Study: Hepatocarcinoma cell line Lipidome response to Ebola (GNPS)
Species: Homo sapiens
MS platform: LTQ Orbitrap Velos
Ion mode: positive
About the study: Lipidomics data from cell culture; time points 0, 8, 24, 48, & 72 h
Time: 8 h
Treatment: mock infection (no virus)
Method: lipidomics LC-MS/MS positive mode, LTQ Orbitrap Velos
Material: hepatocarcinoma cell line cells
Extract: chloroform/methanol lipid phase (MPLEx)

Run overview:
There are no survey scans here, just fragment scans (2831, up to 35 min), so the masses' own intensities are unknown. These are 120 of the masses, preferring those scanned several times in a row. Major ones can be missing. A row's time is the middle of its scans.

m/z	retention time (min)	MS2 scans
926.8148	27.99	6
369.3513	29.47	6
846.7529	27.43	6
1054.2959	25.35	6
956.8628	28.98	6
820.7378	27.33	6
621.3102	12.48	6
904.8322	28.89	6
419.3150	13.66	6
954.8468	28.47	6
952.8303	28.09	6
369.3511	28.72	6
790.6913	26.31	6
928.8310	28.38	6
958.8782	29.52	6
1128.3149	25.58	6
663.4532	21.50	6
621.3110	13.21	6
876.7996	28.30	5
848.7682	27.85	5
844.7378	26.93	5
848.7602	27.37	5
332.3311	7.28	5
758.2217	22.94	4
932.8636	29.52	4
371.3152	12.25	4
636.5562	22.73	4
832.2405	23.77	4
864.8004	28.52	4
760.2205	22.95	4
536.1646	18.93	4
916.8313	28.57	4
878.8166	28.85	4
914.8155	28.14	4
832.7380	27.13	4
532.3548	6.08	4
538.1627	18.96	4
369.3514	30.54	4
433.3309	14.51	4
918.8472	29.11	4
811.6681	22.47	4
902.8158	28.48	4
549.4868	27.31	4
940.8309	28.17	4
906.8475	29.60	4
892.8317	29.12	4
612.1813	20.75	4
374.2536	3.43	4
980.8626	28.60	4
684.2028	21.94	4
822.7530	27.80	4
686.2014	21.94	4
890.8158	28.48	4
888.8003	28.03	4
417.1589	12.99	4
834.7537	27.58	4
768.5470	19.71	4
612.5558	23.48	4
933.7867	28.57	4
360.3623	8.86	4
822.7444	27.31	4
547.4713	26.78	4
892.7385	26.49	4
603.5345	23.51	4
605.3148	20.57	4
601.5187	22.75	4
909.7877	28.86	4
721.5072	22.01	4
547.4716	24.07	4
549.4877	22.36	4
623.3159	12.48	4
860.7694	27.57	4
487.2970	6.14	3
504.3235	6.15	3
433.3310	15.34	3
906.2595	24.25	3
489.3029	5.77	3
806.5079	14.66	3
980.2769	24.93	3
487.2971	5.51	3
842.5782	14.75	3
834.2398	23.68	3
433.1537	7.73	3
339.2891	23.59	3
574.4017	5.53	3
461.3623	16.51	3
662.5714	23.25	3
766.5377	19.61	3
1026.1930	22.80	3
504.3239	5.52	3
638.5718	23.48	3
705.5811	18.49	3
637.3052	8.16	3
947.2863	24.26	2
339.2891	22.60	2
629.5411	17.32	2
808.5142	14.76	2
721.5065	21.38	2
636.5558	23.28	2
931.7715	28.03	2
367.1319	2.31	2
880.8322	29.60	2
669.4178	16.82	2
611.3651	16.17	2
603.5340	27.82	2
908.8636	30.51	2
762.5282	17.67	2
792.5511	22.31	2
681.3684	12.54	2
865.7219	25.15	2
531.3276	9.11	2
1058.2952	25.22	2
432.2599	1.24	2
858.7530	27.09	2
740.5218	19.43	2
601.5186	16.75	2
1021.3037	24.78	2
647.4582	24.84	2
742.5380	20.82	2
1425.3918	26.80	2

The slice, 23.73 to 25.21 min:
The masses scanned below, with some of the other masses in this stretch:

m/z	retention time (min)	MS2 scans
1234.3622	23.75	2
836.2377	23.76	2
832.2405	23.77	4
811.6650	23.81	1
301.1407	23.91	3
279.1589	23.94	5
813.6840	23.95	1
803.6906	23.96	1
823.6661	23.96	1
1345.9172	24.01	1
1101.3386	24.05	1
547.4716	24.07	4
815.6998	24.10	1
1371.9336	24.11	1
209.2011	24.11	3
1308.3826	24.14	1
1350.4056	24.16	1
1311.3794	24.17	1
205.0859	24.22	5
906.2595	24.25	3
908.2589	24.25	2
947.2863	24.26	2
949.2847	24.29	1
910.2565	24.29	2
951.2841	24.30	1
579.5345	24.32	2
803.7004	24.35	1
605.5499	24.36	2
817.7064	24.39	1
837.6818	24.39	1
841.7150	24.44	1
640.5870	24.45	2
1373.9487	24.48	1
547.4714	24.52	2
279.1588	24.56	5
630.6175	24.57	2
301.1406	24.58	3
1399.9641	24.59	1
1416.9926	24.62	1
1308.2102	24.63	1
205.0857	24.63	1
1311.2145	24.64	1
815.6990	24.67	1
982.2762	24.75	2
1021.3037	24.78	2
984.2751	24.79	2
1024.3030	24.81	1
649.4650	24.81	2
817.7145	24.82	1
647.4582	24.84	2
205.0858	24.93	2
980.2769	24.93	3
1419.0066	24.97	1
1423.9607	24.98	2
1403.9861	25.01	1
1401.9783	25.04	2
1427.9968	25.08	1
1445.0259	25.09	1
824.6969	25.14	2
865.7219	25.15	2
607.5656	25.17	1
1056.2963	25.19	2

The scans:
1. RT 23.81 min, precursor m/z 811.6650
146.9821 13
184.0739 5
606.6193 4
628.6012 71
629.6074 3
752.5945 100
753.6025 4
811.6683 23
Likely the lipid SM 40:0;O2 (C45H93N2O6P, [M+Na]+). Confidence 0.77.
Assigned peaks:
146.9821 C2H5NaO4P+
752.5945 C42H84NNaO6P+ (C3H9N lost)
811.6683 C45H93N2NaO6P+ precursor

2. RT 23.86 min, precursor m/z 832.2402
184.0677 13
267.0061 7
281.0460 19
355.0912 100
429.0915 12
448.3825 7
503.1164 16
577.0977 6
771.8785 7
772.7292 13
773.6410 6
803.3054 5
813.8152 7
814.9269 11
Likely siloxane background ion. A better scan would help confirm this. Confidence 0.93.

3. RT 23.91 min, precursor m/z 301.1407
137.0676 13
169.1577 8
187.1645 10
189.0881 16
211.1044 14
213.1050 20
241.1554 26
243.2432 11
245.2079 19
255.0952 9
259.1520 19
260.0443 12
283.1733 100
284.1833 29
Ion formula probably C16H22NaO4+.

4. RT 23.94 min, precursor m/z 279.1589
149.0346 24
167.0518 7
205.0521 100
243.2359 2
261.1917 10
Composition C16H23O4+; not identified further. A better scan would help confirm this. Much of the strong signal is not assigned to this ion.

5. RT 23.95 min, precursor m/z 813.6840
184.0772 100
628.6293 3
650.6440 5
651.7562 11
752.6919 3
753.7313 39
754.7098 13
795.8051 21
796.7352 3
Composition C47H94N2O6P+; not identified further. A better scan would help confirm this.

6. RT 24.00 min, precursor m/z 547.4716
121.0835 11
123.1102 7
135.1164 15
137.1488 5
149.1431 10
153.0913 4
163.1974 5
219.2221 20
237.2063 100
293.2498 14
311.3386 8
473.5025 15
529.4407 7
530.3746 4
Ion formula probably C35H63O4+. A better scan would help confirm this.

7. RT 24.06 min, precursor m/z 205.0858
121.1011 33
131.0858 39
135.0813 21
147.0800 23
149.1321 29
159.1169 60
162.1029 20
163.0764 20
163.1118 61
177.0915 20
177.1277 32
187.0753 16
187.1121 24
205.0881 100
Composition C12H13O3+; not identified further. A better scan would help confirm this.

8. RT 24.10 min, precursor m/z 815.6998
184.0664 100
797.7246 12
Ion formula probably C47H96N2O6P+.

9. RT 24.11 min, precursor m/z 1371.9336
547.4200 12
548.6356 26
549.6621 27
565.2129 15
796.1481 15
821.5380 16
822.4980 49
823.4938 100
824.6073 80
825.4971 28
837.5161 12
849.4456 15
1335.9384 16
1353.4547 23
Ion formula probably C75H137O17P2+. Another ion of the same compound would help confirm this. Much of the strong signal is not assigned to this ion.

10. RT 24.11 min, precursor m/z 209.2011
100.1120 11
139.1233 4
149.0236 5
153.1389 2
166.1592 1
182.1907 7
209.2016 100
Likely formula C13H24N2 ([M+H]+, ion C13H25N2+). Confidence 0.81.
Assigned peaks:
100.1120 C6H14N+
139.1233 C8H15N2+ (C5H10 lost)
153.1389 C9H17N2+ (C4H8 lost)
166.1592 C11H20N+ (C2H5N lost)
182.1907 C12H24N+ (HCN lost)
209.2016 C13H25N2+ precursor

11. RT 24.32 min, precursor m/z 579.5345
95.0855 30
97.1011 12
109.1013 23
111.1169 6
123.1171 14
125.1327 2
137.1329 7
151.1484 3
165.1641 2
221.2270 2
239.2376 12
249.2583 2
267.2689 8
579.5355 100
Composition C37H71O4+; not identified further. Confidence 1.00. Likely class: Glycerolipids.
Assigned peaks:
95.0855 C7H11+
97.1011 C7H13+
109.1013 C8H13+
111.1169 C8H15+
123.1171 C9H15+
125.1327 C9H17+
137.1329 C10H17+
151.1484 C11H19+
165.1641 C12H21+
221.2270 C16H29+
239.2376 C16H31O+
249.2583 C18H33+
267.2689 C18H35O+
579.5355 C37H71O4+ precursor

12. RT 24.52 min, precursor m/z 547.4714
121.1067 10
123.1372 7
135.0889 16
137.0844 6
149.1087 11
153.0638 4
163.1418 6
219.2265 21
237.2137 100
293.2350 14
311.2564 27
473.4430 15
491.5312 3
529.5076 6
Composition C35H63O4+; not identified further. A better scan would help confirm this. Much of the strong signal is not assigned to this ion.

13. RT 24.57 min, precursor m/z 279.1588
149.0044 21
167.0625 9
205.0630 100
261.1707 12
Composition C16H23O4+; not identified further. A better scan would help confirm this. Much of the strong signal is not assigned to this ion.

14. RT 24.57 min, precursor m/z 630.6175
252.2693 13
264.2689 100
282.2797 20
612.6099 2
Tentatively the lipid Cer 42:2;O2 (C42H81NO3, [M+H-H2O]+). Confidence 0.67.
Assigned peaks:
252.2693 C17H34N+
264.2689 C18H34N+
282.2797 C18H36NO+

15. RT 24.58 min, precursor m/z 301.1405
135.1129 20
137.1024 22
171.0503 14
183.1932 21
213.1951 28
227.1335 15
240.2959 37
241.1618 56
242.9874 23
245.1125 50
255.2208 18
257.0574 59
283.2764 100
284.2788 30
Ion formula probably C16H22NaO4+. Much of the strong signal is not assigned to this ion.

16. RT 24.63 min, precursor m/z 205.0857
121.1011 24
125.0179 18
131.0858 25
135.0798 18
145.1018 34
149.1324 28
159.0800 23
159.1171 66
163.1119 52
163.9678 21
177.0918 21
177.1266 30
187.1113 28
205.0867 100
Ion formula probably C12H13O3+.

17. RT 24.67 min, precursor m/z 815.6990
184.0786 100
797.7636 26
Composition C47H96N2O6P+; not identified further. Much of the strong signal is not assigned to this ion.

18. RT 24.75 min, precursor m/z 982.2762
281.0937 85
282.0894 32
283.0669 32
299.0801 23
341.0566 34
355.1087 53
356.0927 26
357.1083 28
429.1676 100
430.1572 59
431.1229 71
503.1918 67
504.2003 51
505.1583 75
Ion formula probably C43H52NO25+. A better scan would help confirm this. Confidence 0.67.
Assigned peaks:
282.0894 C17H14O4+•
283.0669 C9H15O10+
299.0801 C16H13NO5+•
356.0927 C22H14NO4+
430.1572 C15H28NO13+
431.1229 C21H21NO9+•
503.1918 C26H31O10+
505.1583 C39H21O+

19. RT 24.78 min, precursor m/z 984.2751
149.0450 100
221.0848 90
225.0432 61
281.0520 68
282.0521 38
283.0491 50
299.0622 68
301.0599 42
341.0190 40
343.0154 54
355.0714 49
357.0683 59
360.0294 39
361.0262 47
Fragments with one fitting formula: 149.0450 C5H9O5+.

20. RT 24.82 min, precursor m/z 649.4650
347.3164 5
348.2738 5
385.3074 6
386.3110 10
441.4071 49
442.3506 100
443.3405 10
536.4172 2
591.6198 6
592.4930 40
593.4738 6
Ion formula probably C42H64O3P+. The selected precursor is its M+2 isotope peak.

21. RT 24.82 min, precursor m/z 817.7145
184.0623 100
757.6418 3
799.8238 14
Ion formula probably C47H98N2O6P+. A better scan would help confirm this.

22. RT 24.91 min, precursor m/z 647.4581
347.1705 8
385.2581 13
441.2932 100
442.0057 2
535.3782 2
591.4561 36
[M+H]+ of C42H63O3P; best candidate, uncertain: Irgafos 168, CC(C)(C)c1ccc(OP(Oc2ccc(C(C)(C)C)cc2C(C)(C)C)Oc2ccc(C(C)(C)C)cc2C(C)(C)C)c(C(C)(C)C)c1. A better scan would help confirm this. Confidence 0.65.
Structure candidates for C42H63O3P [M+H]+, most likely first:
Irgafos 168, CC(C)(C)c1ccc(OP(Oc2ccc(C(C)(C)C)cc2C(C)(C)C)Oc2ccc(C(C)(C)C)cc2C(C)(C)C)c(C(C)(C)C)c1 0.65
not listed 0.35

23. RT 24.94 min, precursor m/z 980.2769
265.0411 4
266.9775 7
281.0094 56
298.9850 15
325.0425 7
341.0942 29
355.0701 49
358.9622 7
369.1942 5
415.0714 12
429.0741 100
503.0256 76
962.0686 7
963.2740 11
Likely siloxane background ion. A better scan would help confirm this. Confidence 0.93.

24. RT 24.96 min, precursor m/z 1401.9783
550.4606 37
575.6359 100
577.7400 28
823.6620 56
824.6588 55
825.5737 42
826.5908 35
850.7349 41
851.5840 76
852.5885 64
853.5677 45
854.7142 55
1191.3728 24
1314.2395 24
Ion formula probably C77H143O17P2+. Another ion of the same compound would help confirm this. Much of the strong signal is not assigned to this ion.

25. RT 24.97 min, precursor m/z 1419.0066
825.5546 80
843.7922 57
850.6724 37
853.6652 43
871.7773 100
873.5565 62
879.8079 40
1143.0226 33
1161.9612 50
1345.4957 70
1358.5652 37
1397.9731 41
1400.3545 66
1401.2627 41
Ion formula probably C77H146NO17P2+. Another ion of the same compound would help confirm this. Much of the strong signal is not assigned to this ion.

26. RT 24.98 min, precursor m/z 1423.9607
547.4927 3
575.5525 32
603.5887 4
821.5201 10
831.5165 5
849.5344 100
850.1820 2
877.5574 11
Ion formula probably C77H142NaO17P2+. A better scan would help confirm this. Much of the strong signal is not assigned to this ion.

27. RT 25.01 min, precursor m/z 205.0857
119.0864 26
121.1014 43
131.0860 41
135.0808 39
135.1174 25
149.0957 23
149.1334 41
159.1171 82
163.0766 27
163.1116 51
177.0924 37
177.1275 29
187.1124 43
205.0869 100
Ion formula probably C12H13O3+. This spectrum alone may not be enough to confirm it.

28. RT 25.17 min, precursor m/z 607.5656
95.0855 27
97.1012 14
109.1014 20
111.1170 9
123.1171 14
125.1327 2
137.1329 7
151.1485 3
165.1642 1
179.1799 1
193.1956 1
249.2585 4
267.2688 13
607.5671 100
Composition C39H75O4+; not identified further. Confidence 1.00. Likely class: Glycerolipids.
Assigned peaks:
95.0855 C7H11+
97.1012 C7H13+
109.1014 C8H13+
111.1170 C8H15+
123.1171 C9H15+
125.1327 C9H17+
137.1329 C10H17+
151.1485 C11H19+
165.1642 C12H21+
249.2585 C18H33+
267.2688 C18H35O+
607.5671 C39H75O4+ precursor

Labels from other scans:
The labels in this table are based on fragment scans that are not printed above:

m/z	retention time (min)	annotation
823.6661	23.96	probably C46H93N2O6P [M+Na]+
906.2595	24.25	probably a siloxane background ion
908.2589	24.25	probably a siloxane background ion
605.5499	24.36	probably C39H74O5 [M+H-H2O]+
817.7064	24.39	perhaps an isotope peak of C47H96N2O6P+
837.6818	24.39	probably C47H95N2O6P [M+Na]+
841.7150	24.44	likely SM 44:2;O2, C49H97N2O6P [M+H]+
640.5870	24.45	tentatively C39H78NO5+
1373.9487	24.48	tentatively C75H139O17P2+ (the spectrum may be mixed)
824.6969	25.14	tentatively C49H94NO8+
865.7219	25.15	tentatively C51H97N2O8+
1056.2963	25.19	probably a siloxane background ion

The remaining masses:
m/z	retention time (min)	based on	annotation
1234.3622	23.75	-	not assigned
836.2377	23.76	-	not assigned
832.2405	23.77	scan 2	probably a siloxane background ion
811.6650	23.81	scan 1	likely SM 40:0;O2, C45H93N2O6P [M+Na]+
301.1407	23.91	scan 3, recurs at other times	tentatively C16H22NaO4+ (perhaps background, or a peak's tail)
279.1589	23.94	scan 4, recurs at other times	probably C16H23O4+ (the spectrum may be mixed) (perhaps background, or a peak's tail)
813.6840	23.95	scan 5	probably C47H94N2O6P+
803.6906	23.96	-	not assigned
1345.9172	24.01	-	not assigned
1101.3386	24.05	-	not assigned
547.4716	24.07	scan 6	tentatively C35H63O4+
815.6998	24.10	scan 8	tentatively C47H96N2O6P+
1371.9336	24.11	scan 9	tentatively C75H137O17P2+ (the spectrum may be mixed)
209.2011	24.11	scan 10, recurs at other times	probably C13H24N2 [M+H]+ (perhaps background, or a peak's tail)
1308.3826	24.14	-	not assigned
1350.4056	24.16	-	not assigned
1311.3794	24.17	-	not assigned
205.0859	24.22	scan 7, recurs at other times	probably C12H13O3+ (perhaps background, or a peak's tail)
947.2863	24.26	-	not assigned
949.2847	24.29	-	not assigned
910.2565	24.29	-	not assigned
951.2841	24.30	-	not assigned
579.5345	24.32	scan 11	C37H71O4+
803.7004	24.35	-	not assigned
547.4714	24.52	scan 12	probably C35H63O4+ (the spectrum may be mixed)
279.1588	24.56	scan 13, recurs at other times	probably C16H23O4+ (the spectrum may be mixed) (perhaps background, or a peak's tail)
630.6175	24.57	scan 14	tentatively Cer 42:2;O2, C42H81NO3 [M+H-H2O]+
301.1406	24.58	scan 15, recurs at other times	tentatively C16H22NaO4+ (the spectrum may be mixed) (perhaps background, or a peak's tail)
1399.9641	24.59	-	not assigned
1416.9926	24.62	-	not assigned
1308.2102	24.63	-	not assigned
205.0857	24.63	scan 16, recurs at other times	tentatively C12H13O3+ (perhaps background, or a peak's tail)
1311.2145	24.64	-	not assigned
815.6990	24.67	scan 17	probably C47H96N2O6P+ (the spectrum may be mixed)
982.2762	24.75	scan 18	tentatively C43H52NO25+
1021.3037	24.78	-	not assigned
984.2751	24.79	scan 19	not assigned
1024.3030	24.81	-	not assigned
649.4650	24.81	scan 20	perhaps an isotope peak of C42H64O3P+
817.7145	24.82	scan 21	tentatively C47H98N2O6P+
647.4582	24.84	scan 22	tentatively Irgafos 168, C42H63O3P [M+H]+, usually a lab contaminant
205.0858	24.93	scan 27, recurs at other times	tentatively C12H13O3+ (perhaps background, or a peak's tail)
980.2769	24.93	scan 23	probably a siloxane background ion
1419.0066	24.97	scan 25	tentatively C77H146NO17P2+ (the spectrum may be mixed)
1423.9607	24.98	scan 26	tentatively C77H142NaO17P2+ (the spectrum may be mixed)
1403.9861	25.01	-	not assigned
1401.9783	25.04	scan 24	tentatively C77H143O17P2+ (the spectrum may be mixed)
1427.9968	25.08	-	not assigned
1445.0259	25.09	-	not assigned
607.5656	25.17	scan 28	C39H75O4+